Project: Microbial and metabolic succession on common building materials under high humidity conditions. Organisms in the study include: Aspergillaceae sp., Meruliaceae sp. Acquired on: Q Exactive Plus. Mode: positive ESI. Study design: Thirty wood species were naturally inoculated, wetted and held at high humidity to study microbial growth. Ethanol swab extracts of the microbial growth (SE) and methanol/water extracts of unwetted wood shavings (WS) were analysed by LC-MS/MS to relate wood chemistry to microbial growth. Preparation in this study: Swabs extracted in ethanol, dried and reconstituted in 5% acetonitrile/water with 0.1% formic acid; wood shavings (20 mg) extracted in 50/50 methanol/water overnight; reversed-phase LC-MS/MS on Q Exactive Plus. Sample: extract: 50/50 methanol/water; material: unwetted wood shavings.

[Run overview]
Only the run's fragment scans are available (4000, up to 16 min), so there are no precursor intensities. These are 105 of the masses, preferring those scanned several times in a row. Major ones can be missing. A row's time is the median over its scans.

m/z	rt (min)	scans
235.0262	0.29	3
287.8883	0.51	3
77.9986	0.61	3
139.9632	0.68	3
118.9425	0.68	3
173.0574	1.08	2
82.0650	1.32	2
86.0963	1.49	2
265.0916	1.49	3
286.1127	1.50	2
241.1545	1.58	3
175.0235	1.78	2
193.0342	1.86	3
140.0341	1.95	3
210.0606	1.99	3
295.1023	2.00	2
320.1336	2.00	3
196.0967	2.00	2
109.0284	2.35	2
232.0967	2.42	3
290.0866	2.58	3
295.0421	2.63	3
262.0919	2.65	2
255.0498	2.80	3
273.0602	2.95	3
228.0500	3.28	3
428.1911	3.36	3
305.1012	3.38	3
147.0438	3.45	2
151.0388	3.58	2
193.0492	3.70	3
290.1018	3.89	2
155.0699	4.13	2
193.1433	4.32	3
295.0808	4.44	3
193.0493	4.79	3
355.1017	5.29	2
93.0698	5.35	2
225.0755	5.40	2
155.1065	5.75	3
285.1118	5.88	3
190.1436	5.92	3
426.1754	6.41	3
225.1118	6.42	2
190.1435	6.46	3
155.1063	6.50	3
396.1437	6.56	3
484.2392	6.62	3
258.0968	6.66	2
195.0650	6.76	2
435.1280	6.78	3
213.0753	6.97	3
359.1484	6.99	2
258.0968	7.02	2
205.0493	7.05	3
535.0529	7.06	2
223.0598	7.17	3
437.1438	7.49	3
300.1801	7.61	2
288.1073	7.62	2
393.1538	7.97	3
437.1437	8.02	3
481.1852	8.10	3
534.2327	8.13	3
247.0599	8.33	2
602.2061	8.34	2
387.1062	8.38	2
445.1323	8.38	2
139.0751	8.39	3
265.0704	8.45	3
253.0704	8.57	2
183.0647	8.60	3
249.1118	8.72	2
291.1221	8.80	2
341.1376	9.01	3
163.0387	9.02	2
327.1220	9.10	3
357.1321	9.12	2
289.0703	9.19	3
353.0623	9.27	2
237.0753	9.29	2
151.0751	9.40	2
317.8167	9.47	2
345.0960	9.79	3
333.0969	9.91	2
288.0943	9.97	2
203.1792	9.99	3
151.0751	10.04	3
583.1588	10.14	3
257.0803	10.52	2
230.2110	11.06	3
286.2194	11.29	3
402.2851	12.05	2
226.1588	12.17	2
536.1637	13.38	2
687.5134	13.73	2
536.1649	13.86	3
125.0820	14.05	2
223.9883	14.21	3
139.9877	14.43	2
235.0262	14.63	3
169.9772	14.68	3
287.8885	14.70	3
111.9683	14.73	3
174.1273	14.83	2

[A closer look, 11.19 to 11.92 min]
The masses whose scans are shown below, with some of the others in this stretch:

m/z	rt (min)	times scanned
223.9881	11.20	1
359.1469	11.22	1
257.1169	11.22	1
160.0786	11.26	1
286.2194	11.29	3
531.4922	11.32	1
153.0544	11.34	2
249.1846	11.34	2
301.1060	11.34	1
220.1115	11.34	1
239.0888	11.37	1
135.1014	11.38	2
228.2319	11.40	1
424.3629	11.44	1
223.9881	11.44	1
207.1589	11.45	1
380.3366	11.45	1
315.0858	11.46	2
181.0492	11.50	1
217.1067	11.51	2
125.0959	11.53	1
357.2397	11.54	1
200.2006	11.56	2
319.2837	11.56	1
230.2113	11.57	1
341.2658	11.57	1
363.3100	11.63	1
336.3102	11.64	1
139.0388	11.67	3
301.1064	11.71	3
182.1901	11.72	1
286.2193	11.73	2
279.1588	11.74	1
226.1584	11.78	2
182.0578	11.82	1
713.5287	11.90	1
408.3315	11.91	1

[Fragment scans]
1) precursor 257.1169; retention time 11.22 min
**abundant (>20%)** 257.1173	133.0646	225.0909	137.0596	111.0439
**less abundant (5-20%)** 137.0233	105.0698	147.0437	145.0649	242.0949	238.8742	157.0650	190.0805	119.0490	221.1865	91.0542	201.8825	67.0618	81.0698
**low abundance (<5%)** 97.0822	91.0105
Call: Composition C16H17O3+; not identified further.
Peak assignments:
81.0698 C6H9+ (C10H8O3 lost)
91.0542 C7H7+ (C9H10O3 lost)
105.0698 C8H9+ (C8H8O3 lost)
111.0439 C6H7O2+ (C10H10O lost)
119.0490 C8H7O+ (C8H10O2 lost)
133.0646 C9H9O+ (C7H8O2 lost)
137.0233 C7H5O3+ (C9H12 lost)
137.0596 C8H9O2+ (C8H8O lost)
145.0649 C10H9O+ (C6H8O2 lost)
147.0437 C9H7O2+ (C7H10O lost)
157.0650 C11H9O+ (C5H8O2 lost)
225.0909 C15H13O2+ (CH4O lost)
257.1173 precursor

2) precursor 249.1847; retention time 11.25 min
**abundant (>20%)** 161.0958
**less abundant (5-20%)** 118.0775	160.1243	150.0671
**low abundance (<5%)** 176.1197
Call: C16H25O2+; most likely C16H24O2 as [M+H]+. No structure assigned.
Peak assignments:
118.0775 C9H10+•
160.1243 C12H16+•
161.0958 C11H13O+ (C5H12O lost)

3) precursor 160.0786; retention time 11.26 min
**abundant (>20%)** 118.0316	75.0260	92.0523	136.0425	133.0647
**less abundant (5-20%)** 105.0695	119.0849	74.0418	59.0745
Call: Ion formula probably C7H14NOS+.
Peak assignments:
75.0260 C3H7S+ (C4H7NO lost)
92.0523 C3H10NS+ (C4H4O lost)
118.0316 C4H8NOS+ (C3H6 lost)

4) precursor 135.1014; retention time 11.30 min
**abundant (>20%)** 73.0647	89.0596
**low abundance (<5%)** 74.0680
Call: [M+H]+ of C6H14O3, probably 2-(2-Ethoxyethoxy)ethanol, CCOCCOCCO. Likely class: Organooxygen compounds.
Candidates for C6H14O3 [M+H]+, with the chance of each:
2-(2-Ethoxyethoxy)ethanol, CCOCCOCCO: 80%
none of these: 20%
Peak assignments:
73.0647 C4H9O+ (piece *CCOCC)
89.0596 C4H9O2+ (C2H6O lost)

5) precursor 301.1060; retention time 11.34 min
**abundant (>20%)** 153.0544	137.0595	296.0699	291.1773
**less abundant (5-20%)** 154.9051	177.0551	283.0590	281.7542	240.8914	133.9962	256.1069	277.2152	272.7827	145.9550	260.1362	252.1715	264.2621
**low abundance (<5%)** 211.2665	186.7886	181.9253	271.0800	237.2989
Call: C17H17O5+; most likely C17H16O5 as [M+H]+. No structure assigned. This scan alone may not settle the call.
Candidates for C17H16O5 [M+H]+, with the chance of each:
8-Hydroxy-3,9-dimethoxypterocarpan, COc1ccc2c(c1)OCC1c3cc(O)c(OC)cc3OC21: 6%
4-Hydroxyhomopterocarpin, COc1ccc2c(c1)OC1c3ccc(OC)c(O)c3OCC21: 4%
none of these: 90%
Peak assignments:
137.0595 C8H9O2+ (C9H8O3 lost)
153.0544 C8H9O3+ (C9H8O2 lost)
177.0551 C10H9O3+ (C7H8O2 lost)

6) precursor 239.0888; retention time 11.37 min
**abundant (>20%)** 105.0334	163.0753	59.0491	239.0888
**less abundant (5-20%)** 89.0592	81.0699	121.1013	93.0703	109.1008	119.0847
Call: [M+Na]+ of C10H16O5; best candidate, uncertain: Lactone G (AA-DEG), O=C1CCCCC(=O)OCCOCCO1. This ion alone may not settle the call.
Peak assignments:
59.0491 C3H7O+ (C7H9NaO4 lost)
81.0699 C6H9+ (C4H7NaO5 lost)
89.0592 C4H9O2+ (C6H7NaO3 lost)
93.0703 C7H9+ (C3H7NaO5 lost)
105.0334 C7H5O+
109.1008 C8H13+ (C2H3NaO5 lost)
119.0847 C9H11+
121.1013 C9H13+ (CH3NaO5 lost)
163.0753 C10H11O2+
239.0888 precursor

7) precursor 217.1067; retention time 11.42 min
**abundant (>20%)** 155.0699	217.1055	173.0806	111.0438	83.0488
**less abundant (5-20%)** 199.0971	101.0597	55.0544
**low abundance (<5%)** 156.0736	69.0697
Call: [M+H]+ of C10H16O5; best candidate, uncertain: Lactone G (AA-DEG), O=C1CCCCC(=O)OCCOCCO1.
Candidates for C10H16O5 [M+H]+, with the chance of each:
Lactone G (AA-DEG), O=C1CCCCC(=O)OCCOCCO1: 61%
none of these: 39%
Peak assignments:
55.0544 C4H7+ (C6H10O5 lost)
69.0697 C5H9+ (C5H8O5 lost)
83.0488 C5H7O+ (C5H10O4 lost)
101.0597 C5H9O2+ (C5H8O3 lost)
111.0438 C6H7O2+ (C4H10O3 lost)
155.0699 C8H11O3+ (C2H6O2 lost)
173.0806 C8H13O4+ (C2H4O lost)
199.0971 C10H15O4+ (H2O lost)
217.1055 precursor

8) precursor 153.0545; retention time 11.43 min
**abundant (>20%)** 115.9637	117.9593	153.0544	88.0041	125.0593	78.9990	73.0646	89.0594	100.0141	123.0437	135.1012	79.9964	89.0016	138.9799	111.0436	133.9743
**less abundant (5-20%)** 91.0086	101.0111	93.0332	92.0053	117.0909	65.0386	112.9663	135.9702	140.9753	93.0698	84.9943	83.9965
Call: Ion formula probably C8H9O3+. Some main peaks are unassigned, so the spectrum may be mixed.

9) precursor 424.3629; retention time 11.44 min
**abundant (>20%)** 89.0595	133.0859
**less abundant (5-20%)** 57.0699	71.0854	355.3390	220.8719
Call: [M+NH4]+ of C22H46O6; probably Laureth-5, CCCCCCCCCCCCOCCOCCOCCOCCOCCO or a near isomer. Likely class: Organooxygen compounds.
Peak assignments:
57.0699 C4H9+
71.0854 C5H11+

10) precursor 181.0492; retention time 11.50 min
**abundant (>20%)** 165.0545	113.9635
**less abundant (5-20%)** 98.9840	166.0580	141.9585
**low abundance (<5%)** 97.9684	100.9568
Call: C9H9O4+; most likely C9H8O4 as [M+H]+. No structure assigned.

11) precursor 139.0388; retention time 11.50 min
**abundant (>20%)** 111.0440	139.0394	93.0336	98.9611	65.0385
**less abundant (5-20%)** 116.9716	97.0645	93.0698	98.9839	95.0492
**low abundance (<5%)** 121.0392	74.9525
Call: [M+H]+ of C7H6O3; best candidate, uncertain: 3,4-Dihydroxybenzaldehyde, O=Cc1ccc(O)c(O)c1.
Candidates for C7H6O3 [M+H]+, with the chance of each:
3,4-Dihydroxybenzaldehyde, O=Cc1ccc(O)c(O)c1: 58%
2,3-Dihydroxybenzaldehyde, O=Cc1cccc(O)c1O: 6%
2,5-Dihydroxybenzaldehyde, O=Cc1cc(O)ccc1O: 4%
none of these: 32%
Peak assignments:
65.0385 C5H5+ (C2H2O3 lost)
93.0336 C6H5O+ (CH2O2 lost)
95.0492 C6H7O+ (CO2 lost)
111.0440 C6H7O2+ (CO lost)
139.0394 precursor

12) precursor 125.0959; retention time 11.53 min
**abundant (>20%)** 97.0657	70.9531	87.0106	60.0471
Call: C8H13O+; most likely C8H12O as [M+H]+. No structure assigned.

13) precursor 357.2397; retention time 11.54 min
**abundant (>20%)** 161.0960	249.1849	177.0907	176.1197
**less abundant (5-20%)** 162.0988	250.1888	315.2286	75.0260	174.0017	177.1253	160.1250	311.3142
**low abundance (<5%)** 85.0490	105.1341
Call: Composition C18H38KO4+; not identified further. This ion alone may not settle the call.

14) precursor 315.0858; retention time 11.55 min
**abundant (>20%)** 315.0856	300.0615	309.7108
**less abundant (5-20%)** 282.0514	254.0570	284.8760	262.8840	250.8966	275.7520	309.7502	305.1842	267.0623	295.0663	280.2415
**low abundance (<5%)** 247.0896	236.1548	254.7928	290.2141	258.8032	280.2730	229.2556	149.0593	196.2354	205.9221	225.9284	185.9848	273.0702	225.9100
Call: Composition C17H15O6+; not identified further.

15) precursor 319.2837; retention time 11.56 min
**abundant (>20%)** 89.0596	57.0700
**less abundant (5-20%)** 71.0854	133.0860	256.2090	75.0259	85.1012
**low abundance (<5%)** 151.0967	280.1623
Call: Level 2: Triethylene Glycol Monododecyl Ether | C18H38O4 | [M+H]+ | CCCCCCCCCCCCOCCOCCOCCO The spectrum does not place double bonds or branches.
Peak assignments:
57.0700 C4H9+
71.0854 C5H11+
85.1012 C6H13+
151.0967 C6H15O4+ (C12H24 lost)

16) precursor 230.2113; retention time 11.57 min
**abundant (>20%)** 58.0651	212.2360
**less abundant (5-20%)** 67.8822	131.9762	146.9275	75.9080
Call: Composition C13H28NO2+; not identified further.
Peak assignments:
58.0651 C3H8N+ (C10H20O2 lost)

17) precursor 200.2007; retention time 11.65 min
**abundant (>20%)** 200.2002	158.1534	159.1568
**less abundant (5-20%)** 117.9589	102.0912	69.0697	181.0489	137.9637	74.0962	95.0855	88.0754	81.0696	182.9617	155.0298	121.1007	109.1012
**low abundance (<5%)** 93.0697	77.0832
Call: C12H26NO+; most likely C12H25NO as [M+H]+. No structure assigned. Likely class: Fatty Acyls.
Peak assignments:
69.0697 C5H9+ (C7H17NO lost)
74.0962 C4H12N+ (C8H14O lost)
81.0696 C6H9+
88.0754 C4H10NO+ (C8H16 lost)
93.0697 C7H9+
95.0855 C7H11+
102.0912 C5H12NO+ (C7H14 lost)
109.1012 C8H13+
158.1534 C9H20NO+ (C3H6 lost)
200.2002 precursor

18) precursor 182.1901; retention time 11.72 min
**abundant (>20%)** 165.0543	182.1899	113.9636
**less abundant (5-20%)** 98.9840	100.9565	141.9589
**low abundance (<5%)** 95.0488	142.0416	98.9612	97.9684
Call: Ion formula probably C12H24N+. Some main peaks are unassigned, so the spectrum may be mixed.

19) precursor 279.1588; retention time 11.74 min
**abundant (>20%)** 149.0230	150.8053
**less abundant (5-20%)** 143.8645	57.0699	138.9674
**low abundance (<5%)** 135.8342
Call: C16H23O4+; most likely C16H22O4 as [M+H]+. No structure assigned. Likely class: Benzene and substituted derivatives.
Peak assignments:
57.0699 C4H9+
149.0230 C8H5O3+ (C8H18O lost)

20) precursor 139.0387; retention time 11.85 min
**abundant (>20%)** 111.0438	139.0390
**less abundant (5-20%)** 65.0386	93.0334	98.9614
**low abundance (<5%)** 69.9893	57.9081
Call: Composition C7H7O3+; not identified further.
Peak assignments:
65.0386 C5H5+ (C2H2O3 lost)
93.0334 C6H5O+ (CH2O2 lost)
111.0438 C6H7O2+ (CO lost)
139.0390 precursor

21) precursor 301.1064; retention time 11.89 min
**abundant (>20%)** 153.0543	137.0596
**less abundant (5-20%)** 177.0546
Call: C17H17O5+; most likely C17H16O5 as [M+H]+. No structure assigned.
Candidates for C17H16O5 [M+H]+, with the chance of each:
8-Hydroxy-3,9-dimethoxypterocarpan, COc1ccc2c(c1)OCC1c3cc(O)c(OC)cc3OC21: 8%
4-Hydroxyhomopterocarpin, COc1ccc2c(c1)OC1c3ccc(OC)c(O)c3OCC21: 5%
none of these: 87%
Peak assignments:
137.0596 C8H9O2+ (C9H8O3 lost)
153.0543 C8H9O3+ (C9H8O2 lost)
177.0546 C10H9O3+ (C7H8O2 lost)

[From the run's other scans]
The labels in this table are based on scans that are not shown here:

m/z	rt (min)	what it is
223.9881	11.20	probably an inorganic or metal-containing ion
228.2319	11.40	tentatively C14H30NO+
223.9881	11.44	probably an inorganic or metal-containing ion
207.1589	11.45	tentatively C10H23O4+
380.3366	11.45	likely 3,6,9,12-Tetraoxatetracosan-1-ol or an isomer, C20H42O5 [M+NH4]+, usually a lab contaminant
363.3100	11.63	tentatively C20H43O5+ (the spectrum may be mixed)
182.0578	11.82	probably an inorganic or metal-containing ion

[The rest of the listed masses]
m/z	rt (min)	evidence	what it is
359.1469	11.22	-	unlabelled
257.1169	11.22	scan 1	C16H17O3+
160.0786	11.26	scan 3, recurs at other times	tentatively C7H14NOS+ (perhaps background, or a peak's tail)
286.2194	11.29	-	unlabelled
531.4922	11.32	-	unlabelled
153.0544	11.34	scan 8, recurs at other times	tentatively C8H9O3+ (the spectrum may be mixed) (perhaps background, or a peak's tail)
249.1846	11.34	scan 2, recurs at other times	probably C16H24O2 [M+H]+ (perhaps background, or a peak's tail)
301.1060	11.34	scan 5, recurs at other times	probably C17H16O5 [M+H]+ (perhaps background, or a peak's tail)
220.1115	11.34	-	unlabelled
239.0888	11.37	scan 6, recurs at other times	tentatively Lactone G (AA-DEG), C10H16O5 [M+Na]+, usually a lab contaminant (perhaps background, or a peak's tail)
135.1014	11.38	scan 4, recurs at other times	likely 2-(2-Ethoxyethoxy)ethanol, C6H14O3 [M+H]+, usually a lab contaminant (perhaps background, or a peak's tail)
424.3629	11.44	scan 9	likely Laureth-5 or an isomer, C22H46O6 [M+NH4]+, usually a lab contaminant
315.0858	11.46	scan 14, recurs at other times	probably C17H15O6+ (perhaps background, or a peak's tail)
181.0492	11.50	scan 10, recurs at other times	probably C9H8O4 [M+H]+ (perhaps background, or a peak's tail)
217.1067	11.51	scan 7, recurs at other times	tentatively Lactone G (AA-DEG), C10H16O5 [M+H]+, usually a lab contaminant (perhaps background, or a peak's tail)
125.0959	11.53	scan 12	probably C8H12O [M+H]+
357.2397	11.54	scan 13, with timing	probably [M+K]+ of the molecule that gives 319.2837 (putatively Triethylene Glycol Monododecyl Ether or an isomer), usually a lab contaminant
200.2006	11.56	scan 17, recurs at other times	probably C12H25NO [M+H]+ (perhaps background, or a peak's tail)
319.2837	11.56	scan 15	putatively Triethylene Glycol Monododecyl Ether or an isomer, C18H38O4 [M+H]+, usually a lab contaminant
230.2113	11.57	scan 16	C13H28NO2+
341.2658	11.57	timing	probably [M+Na]+ of the molecule that gives 319.2837 (putatively Triethylene Glycol Monododecyl Ether or an isomer), usually a lab contaminant
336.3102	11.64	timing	probably [M+NH4]+ of the molecule that gives 319.2837 (putatively Triethylene Glycol Monododecyl Ether or an isomer), usually a lab contaminant
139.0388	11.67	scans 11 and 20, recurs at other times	tentatively 3,4-Dihydroxybenzaldehyde, C7H6O3 [M+H]+ (perhaps background, or a peak's tail)
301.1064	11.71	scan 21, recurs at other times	probably C17H16O5 [M+H]+ (perhaps background, or a peak's tail)
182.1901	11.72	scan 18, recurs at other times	tentatively C12H24N+ (the spectrum may be mixed) (perhaps background, or a peak's tail)
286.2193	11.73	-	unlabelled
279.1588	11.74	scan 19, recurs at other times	probably C16H22O4 [M+H]+ (perhaps background, or a peak's tail)
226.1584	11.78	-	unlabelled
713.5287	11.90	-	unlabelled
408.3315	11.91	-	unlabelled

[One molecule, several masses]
- At 11.56 min, 4 masses probably come from one molecule, putatively Triethylene Glycol Monododecyl Ether or an isomer (C18H38O4), usually a lab contaminant: 319.2837 [M+H]+, 341.2658 [M+Na]+, 336.3102 [M+NH4]+ and 357.2397 [M+K]+.